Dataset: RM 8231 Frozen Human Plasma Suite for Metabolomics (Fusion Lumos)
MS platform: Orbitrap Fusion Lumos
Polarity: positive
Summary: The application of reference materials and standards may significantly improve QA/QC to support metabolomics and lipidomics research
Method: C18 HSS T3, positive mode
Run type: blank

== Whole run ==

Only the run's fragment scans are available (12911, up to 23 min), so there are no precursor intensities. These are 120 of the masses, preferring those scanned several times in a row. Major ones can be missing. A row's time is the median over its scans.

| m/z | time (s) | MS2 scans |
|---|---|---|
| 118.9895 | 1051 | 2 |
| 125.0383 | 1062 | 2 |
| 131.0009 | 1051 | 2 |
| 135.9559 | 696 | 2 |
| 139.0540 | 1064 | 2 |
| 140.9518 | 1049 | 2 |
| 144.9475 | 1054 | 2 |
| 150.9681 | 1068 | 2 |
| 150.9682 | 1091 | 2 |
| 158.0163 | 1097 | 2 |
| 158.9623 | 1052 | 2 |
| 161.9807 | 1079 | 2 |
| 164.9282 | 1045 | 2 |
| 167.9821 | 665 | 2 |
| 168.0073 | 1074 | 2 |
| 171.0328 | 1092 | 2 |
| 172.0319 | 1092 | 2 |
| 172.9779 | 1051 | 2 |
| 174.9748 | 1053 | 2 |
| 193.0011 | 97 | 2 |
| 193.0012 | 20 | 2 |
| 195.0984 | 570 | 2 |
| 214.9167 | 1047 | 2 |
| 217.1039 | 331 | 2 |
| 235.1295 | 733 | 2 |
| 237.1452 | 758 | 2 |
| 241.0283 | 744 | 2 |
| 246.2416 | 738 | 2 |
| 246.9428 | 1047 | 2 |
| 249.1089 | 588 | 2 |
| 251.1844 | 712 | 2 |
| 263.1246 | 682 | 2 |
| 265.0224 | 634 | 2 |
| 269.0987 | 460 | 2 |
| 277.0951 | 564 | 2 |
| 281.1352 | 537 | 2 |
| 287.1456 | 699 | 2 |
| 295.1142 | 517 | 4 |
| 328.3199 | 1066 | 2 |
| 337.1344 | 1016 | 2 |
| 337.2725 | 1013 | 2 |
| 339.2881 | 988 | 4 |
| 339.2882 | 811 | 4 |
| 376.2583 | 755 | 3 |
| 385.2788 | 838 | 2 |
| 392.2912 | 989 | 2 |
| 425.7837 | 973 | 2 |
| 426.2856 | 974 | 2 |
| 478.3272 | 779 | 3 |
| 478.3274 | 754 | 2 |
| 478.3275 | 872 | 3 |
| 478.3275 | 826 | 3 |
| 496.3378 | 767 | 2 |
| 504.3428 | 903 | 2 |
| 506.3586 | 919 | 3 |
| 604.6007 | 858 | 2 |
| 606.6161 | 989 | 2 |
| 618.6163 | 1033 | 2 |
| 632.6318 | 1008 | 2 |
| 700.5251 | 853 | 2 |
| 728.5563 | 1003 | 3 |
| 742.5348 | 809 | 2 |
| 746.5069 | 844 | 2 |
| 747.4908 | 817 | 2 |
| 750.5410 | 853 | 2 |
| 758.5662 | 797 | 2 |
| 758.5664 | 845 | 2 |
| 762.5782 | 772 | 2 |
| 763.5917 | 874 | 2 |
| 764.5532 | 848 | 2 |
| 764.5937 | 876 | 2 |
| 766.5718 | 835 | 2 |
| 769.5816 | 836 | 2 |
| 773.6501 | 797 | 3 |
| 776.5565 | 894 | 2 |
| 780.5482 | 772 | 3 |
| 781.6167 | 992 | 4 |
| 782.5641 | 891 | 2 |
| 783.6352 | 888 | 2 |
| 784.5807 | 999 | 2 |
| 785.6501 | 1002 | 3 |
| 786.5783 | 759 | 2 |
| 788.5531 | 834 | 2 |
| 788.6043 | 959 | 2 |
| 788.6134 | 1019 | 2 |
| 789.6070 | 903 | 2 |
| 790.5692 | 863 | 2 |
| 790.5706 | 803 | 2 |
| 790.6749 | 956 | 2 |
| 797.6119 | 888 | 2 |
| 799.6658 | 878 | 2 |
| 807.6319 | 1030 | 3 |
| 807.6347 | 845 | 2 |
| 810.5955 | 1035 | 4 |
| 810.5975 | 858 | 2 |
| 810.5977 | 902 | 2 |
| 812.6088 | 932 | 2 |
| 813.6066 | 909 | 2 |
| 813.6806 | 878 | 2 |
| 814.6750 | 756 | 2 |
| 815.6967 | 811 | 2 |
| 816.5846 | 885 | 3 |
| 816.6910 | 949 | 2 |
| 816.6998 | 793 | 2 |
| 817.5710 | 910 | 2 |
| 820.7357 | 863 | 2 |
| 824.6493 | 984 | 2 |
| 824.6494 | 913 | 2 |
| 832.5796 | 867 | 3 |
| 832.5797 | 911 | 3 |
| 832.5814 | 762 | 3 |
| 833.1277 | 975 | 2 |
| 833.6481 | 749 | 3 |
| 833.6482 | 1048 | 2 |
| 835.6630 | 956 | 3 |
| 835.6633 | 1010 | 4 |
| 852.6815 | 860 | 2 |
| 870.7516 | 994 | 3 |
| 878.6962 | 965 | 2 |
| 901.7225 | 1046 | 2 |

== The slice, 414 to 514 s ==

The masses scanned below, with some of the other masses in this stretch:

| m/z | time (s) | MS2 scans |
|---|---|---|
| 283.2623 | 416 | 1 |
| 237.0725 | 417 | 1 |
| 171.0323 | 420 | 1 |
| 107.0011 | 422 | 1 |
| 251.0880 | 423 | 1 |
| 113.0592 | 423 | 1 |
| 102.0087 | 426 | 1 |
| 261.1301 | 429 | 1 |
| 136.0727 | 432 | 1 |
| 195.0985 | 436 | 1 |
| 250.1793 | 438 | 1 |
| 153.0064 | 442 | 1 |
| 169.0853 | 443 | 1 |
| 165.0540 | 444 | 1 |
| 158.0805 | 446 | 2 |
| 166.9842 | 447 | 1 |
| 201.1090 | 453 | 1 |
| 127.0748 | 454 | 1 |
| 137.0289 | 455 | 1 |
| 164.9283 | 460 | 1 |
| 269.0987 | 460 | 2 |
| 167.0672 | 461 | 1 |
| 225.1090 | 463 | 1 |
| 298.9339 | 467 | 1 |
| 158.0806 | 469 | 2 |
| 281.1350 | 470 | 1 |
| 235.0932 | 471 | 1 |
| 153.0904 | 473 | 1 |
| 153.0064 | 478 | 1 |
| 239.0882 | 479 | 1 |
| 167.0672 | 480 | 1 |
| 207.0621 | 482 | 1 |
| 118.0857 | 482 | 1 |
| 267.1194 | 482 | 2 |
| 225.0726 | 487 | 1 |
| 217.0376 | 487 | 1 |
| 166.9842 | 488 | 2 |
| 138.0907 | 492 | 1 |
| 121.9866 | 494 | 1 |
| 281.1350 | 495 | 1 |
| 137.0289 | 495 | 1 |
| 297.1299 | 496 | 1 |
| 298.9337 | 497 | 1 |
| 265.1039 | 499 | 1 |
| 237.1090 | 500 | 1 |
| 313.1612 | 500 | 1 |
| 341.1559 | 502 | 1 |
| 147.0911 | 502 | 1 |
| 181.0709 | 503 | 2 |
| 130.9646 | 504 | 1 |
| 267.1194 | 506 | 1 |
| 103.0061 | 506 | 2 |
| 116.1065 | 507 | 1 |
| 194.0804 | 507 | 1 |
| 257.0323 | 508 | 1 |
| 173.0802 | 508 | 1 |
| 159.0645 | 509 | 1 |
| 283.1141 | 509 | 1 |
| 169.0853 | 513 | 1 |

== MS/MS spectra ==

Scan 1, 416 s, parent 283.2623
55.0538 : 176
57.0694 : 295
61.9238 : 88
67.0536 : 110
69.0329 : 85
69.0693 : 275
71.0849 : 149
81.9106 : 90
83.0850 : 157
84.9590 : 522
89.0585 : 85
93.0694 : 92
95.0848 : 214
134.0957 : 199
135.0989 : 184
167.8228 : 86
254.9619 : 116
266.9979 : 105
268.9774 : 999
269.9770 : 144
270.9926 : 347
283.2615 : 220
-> Composition C18H35O2+; not identified further. Another ion of the same compound would help confirm this.

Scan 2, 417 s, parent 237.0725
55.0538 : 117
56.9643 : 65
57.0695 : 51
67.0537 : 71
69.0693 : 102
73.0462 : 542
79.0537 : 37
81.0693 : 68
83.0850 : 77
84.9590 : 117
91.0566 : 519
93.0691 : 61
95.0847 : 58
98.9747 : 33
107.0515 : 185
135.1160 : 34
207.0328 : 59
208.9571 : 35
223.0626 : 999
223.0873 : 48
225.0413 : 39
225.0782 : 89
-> Reads as siloxane background ion. Confidence 0.95.

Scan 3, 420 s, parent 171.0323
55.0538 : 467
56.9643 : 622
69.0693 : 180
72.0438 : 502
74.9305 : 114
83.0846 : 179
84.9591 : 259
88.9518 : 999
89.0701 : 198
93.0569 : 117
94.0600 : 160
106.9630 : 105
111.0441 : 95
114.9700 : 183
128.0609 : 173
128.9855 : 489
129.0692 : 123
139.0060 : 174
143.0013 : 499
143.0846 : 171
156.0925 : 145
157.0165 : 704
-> Mass differences fit C2H4 to 143.0013, CH4O to 139.0060, C3H6 to 128.9855, C4H8 to 114.9700. Fragments with one fitting formula: 55.0538 C4H7+. Formula: undetermined. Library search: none.

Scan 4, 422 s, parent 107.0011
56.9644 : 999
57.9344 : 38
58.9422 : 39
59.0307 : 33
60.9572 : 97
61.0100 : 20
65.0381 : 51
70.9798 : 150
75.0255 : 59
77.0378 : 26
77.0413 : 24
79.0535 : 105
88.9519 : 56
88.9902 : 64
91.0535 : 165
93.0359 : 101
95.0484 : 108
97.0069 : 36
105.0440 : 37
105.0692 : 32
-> Mass differences fit 2 H2O to 70.9798. Formula: undetermined. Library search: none.

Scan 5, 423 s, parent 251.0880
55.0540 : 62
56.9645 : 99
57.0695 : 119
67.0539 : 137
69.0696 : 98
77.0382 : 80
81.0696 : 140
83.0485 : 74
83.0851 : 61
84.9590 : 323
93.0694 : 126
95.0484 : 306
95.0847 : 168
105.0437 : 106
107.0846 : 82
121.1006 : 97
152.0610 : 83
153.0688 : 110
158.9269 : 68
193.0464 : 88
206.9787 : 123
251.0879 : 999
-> Fragments with one fitting formula: 95.0847 C7H11+, 95.0484 C6H7O+, 93.0694 C7H9+, 81.0696 C6H9+, 67.0539 C5H7+. Formula: undetermined. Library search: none.

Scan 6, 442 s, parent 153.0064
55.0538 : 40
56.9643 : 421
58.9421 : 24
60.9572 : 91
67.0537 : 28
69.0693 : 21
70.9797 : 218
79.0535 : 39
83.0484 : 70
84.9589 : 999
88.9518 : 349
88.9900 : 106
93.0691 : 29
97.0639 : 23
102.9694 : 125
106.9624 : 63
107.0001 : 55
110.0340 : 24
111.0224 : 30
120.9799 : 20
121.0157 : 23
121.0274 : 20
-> Mass differences fit CH2O2 + H2O to 88.9900. Formula: undetermined. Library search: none.

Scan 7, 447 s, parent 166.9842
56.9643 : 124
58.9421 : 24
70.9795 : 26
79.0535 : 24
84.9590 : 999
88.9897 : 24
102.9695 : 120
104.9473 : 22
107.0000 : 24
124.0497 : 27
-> Reads as inorganic or metal-containing ion. Confidence 0.80.

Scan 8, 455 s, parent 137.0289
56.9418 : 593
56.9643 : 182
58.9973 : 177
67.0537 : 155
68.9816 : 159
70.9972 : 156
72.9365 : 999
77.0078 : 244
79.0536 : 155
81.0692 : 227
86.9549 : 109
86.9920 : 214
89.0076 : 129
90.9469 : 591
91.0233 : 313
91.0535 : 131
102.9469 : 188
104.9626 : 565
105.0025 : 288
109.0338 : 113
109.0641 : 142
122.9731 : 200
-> Mass differences fit CO to 109.0338, CH4O to 105.0025, CH2O2 to 91.0233, C2H4O2 to 77.0078. Fragments with one fitting formula: 91.0535 C7H7+. Formula: undetermined. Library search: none.

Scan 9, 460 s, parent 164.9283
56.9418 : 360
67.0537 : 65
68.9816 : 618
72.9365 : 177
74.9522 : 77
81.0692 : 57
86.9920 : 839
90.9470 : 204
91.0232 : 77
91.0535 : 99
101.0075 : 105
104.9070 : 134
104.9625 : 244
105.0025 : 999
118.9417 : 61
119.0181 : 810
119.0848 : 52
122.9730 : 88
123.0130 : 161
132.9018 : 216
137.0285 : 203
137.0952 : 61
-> Mass differences fit CH4O to 132.9018, C2H4O2 to 104.9070. Formula: undetermined. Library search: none.

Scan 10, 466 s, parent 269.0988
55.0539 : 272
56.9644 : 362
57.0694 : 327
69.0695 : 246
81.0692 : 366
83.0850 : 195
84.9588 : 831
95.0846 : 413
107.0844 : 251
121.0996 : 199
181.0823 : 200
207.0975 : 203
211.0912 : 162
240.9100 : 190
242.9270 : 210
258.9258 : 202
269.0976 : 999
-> Best ion formula, uncertain: C11H18NaO6+. The call may need more than this one scan. Confidence 0.65.

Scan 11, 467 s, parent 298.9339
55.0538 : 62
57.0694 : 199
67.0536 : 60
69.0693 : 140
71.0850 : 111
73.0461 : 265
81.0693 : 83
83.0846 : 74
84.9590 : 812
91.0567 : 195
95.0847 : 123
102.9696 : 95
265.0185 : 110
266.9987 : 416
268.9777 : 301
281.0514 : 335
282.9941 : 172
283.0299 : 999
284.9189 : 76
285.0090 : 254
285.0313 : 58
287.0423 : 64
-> Fragments with one fitting formula: 95.0847 C7H11+, 81.0693 C6H9+, 71.0850 C5H11+, 69.0693 C5H9+, 57.0694 C4H9+. Formula: undetermined. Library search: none.

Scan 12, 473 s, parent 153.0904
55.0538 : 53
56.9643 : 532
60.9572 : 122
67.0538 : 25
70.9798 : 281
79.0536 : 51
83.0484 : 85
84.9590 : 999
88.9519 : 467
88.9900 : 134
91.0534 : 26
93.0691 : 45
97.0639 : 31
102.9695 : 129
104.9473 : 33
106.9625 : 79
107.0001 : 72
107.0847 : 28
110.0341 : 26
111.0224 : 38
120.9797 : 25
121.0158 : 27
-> Fragments: 83.0484 C5H7O+, 55.0538 C4H7+. C9H13O2+; most likely C9H12O2 as [M+H]+. No structure assigned. Much of the strong signal is not assigned to this ion.

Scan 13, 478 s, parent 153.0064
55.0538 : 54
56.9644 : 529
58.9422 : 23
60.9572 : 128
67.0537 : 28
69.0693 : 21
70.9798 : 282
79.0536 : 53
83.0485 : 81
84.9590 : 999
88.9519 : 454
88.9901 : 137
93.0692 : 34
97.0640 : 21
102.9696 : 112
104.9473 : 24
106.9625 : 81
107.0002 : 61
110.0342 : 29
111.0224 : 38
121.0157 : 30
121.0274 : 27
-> Mass differences fit CH2O2 + H2O to 88.9901. Formula: undetermined. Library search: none.

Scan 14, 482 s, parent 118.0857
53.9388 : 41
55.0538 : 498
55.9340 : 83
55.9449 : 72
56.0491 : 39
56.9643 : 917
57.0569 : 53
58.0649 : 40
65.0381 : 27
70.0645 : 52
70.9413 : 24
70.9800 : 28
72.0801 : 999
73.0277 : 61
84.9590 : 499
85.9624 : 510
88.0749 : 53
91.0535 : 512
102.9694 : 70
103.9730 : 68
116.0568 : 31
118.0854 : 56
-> Mass differences fit CH2O2 to 72.0801. Assigned product ions: 88.0749 C4H10NO+, 73.0277 C3H5O2+, 72.0801 C4H10N+, 55.0538 C4H7+. Best ion formula, uncertain: C5H12NO2+. Much of the strong signal is not assigned to this ion.

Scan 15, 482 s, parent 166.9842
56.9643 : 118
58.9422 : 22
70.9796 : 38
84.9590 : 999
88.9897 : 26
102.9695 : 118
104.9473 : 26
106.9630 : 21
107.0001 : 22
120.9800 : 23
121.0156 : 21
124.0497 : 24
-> Reads as inorganic or metal-containing ion. Confidence 0.80.

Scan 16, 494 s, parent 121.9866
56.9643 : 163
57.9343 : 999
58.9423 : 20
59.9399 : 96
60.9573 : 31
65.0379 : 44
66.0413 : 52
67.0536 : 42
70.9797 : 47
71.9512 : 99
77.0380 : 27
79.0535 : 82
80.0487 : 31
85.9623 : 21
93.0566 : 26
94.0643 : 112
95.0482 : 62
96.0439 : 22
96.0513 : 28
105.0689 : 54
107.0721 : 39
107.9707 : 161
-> Formula: undetermined. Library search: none.

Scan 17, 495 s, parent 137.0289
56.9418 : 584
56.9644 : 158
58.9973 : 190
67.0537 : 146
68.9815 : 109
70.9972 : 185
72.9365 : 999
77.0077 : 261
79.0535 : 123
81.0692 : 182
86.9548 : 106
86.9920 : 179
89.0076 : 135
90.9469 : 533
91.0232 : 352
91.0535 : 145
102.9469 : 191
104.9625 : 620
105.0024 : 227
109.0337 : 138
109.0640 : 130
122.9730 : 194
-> Mass differences fit CO to 109.0337, CH4O to 105.0024, CH2O2 to 91.0232, C2H4O2 to 77.0077. Fragments with one fitting formula: 91.0535 C7H7+. Formula: undetermined. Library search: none.

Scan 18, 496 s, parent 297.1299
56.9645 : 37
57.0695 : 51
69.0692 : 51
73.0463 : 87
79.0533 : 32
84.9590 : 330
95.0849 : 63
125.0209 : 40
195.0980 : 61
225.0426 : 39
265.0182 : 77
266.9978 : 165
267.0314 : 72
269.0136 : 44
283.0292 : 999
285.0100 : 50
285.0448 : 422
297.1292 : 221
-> Fragments with one fitting formula: 95.0849 C7H11+, 69.0692 C5H9+, 57.0695 C4H9+. Formula: undetermined. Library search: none.

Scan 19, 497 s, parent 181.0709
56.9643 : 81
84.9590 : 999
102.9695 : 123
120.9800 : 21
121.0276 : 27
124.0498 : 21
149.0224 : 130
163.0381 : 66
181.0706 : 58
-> Best ion formula, uncertain: C7H9N4O2+. This scan alone may not settle the call. Much of the strong signal is not assigned to this ion.

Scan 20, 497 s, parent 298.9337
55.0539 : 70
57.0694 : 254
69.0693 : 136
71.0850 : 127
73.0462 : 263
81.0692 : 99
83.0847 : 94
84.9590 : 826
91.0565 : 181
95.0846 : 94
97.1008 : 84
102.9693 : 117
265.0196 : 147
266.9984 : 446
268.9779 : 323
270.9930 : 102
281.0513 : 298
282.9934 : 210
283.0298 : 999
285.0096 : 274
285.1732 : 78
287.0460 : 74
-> Fragments with one fitting formula: 83.0847 C6H11+, 81.0692 C6H9+, 71.0850 C5H11+, 69.0693 C5H9+, 57.0694 C4H9+. Formula: undetermined. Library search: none.

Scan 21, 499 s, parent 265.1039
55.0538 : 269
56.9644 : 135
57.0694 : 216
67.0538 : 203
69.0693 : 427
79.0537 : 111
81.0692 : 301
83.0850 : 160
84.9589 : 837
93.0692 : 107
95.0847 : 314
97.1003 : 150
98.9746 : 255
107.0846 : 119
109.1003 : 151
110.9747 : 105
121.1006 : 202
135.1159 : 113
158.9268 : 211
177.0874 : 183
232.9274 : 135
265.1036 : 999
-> Fragments with one fitting formula: 95.0847 C7H11+, 81.0692 C6H9+, 69.0693 C5H9+, 57.0694 C4H9+, 55.0538 C4H7+. Formula: undetermined. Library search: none.

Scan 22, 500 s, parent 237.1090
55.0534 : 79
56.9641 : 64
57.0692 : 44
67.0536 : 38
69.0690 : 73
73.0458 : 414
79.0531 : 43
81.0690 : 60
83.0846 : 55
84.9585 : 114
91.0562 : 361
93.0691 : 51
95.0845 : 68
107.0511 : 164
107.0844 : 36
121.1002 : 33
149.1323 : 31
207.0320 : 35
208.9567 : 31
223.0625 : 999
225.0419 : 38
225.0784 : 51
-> Reads as siloxane background ion. Confidence 0.95.

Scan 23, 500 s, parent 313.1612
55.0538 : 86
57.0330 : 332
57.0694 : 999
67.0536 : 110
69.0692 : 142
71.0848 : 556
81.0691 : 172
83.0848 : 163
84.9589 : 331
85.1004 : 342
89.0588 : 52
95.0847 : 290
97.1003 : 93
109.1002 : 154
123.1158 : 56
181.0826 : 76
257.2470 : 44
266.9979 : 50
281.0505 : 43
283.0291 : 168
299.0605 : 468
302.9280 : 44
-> Best ion formula, uncertain: C14H26NaO6+. The call may need more than this one scan. Confidence 0.53.

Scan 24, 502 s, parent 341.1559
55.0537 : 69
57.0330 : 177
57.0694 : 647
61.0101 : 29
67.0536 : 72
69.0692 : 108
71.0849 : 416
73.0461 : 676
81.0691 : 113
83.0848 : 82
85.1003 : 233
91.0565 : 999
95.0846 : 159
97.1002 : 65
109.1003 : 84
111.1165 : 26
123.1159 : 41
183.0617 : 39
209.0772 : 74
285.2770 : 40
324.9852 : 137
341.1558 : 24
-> Best ion formula, uncertain: C15H26NaO7+. The call may need more than this one scan. Confidence 0.69.

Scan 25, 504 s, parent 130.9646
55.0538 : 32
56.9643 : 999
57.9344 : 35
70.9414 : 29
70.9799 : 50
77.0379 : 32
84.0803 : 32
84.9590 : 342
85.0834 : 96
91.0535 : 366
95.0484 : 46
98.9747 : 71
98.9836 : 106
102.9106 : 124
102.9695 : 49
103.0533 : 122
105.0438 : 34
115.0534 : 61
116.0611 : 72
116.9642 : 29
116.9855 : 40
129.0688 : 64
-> Reads as calcium adduct ion (CaC2H3O4+). Confidence 0.85.

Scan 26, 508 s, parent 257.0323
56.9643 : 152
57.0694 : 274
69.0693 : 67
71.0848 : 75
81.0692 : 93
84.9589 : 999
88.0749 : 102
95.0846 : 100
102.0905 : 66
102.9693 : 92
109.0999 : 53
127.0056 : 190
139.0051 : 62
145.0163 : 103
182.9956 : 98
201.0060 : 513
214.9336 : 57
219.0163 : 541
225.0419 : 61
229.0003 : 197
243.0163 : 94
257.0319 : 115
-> Mass differences fit C2H4 to 229.0003. Fragments with one fitting formula: 81.0692 C6H9+, 71.0848 C5H11+, 69.0693 C5H9+, 57.0694 C4H9+. Formula: undetermined. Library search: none.

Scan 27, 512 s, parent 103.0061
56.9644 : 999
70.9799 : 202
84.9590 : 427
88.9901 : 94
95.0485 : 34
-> Reads as inorganic or metal-containing ion. Confidence 0.80.

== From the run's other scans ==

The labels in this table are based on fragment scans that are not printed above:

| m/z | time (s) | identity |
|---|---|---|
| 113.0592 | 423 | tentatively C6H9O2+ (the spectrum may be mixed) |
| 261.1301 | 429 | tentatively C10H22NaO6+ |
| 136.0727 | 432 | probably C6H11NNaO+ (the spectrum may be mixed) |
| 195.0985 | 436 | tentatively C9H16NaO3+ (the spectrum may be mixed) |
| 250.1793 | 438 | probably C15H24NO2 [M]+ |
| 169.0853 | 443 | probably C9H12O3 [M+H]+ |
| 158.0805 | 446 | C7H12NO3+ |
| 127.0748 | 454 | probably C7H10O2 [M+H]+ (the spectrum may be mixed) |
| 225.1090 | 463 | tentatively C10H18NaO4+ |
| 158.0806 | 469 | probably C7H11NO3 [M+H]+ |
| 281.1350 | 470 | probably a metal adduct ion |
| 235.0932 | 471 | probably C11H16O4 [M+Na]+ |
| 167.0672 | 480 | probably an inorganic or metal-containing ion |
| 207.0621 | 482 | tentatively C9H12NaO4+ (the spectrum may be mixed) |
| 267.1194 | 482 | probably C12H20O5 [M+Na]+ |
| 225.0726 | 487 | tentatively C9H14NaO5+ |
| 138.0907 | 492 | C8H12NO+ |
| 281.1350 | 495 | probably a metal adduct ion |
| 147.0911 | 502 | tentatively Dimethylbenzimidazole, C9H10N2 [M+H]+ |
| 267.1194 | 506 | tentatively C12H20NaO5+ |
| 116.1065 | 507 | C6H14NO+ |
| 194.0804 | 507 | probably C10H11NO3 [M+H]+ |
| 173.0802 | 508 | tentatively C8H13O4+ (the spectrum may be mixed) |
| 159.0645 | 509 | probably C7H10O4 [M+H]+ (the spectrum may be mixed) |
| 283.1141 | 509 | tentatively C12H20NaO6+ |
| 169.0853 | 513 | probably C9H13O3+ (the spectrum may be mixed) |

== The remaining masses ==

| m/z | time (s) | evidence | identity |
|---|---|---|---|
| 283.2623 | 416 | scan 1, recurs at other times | probably C18H35O2+ (perhaps background, or a peak's tail) |
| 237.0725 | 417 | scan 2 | probably a siloxane background ion |
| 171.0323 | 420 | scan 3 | unassigned |
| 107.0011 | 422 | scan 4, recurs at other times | unassigned (perhaps background, or a peak's tail) |
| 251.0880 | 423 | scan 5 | unassigned |
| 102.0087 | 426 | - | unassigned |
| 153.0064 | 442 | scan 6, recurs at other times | unassigned (perhaps background, or a peak's tail) |
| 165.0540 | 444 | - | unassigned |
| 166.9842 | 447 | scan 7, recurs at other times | probably an inorganic or metal-containing ion (perhaps background, or a peak's tail) |
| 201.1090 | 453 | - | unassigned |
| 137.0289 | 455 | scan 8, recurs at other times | unassigned (perhaps background, or a peak's tail) |
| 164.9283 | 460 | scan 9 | unassigned |
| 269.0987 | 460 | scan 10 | tentatively C11H18NaO6+ |
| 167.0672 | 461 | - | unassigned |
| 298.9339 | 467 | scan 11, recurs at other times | unassigned (perhaps background, or a peak's tail) |
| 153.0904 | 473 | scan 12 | probably C9H12O2 [M+H]+ (the spectrum may be mixed) |
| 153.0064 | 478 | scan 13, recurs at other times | unassigned (perhaps background, or a peak's tail) |
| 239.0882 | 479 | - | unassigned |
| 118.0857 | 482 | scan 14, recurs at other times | tentatively C5H12NO2+ (the spectrum may be mixed) (perhaps background, or a peak's tail) |
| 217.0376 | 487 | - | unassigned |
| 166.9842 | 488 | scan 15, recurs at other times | probably an inorganic or metal-containing ion (perhaps background, or a peak's tail) |
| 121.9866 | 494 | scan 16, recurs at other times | unassigned (perhaps background, or a peak's tail) |
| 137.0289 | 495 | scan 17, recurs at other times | unassigned (perhaps background, or a peak's tail) |
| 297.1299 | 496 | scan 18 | unassigned |
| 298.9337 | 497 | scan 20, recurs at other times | unassigned (perhaps background, or a peak's tail) |
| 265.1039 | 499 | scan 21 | unassigned |
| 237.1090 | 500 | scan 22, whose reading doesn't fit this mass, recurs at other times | unassigned (perhaps background, or a peak's tail) |
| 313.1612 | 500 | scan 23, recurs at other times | tentatively C14H26NaO6+ (perhaps background, or a peak's tail) |
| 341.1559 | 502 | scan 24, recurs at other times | tentatively C15H26NaO7+ (perhaps background, or a peak's tail) |
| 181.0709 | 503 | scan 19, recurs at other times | tentatively C7H9N4O2+ (the spectrum may be mixed) (perhaps background, or a peak's tail) |
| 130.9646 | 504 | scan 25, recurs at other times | probably a calcium adduct ion (perhaps background, or a peak's tail) |
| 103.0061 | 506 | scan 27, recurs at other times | probably an inorganic or metal-containing ion (perhaps background, or a peak's tail) |
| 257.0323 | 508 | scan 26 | unassigned |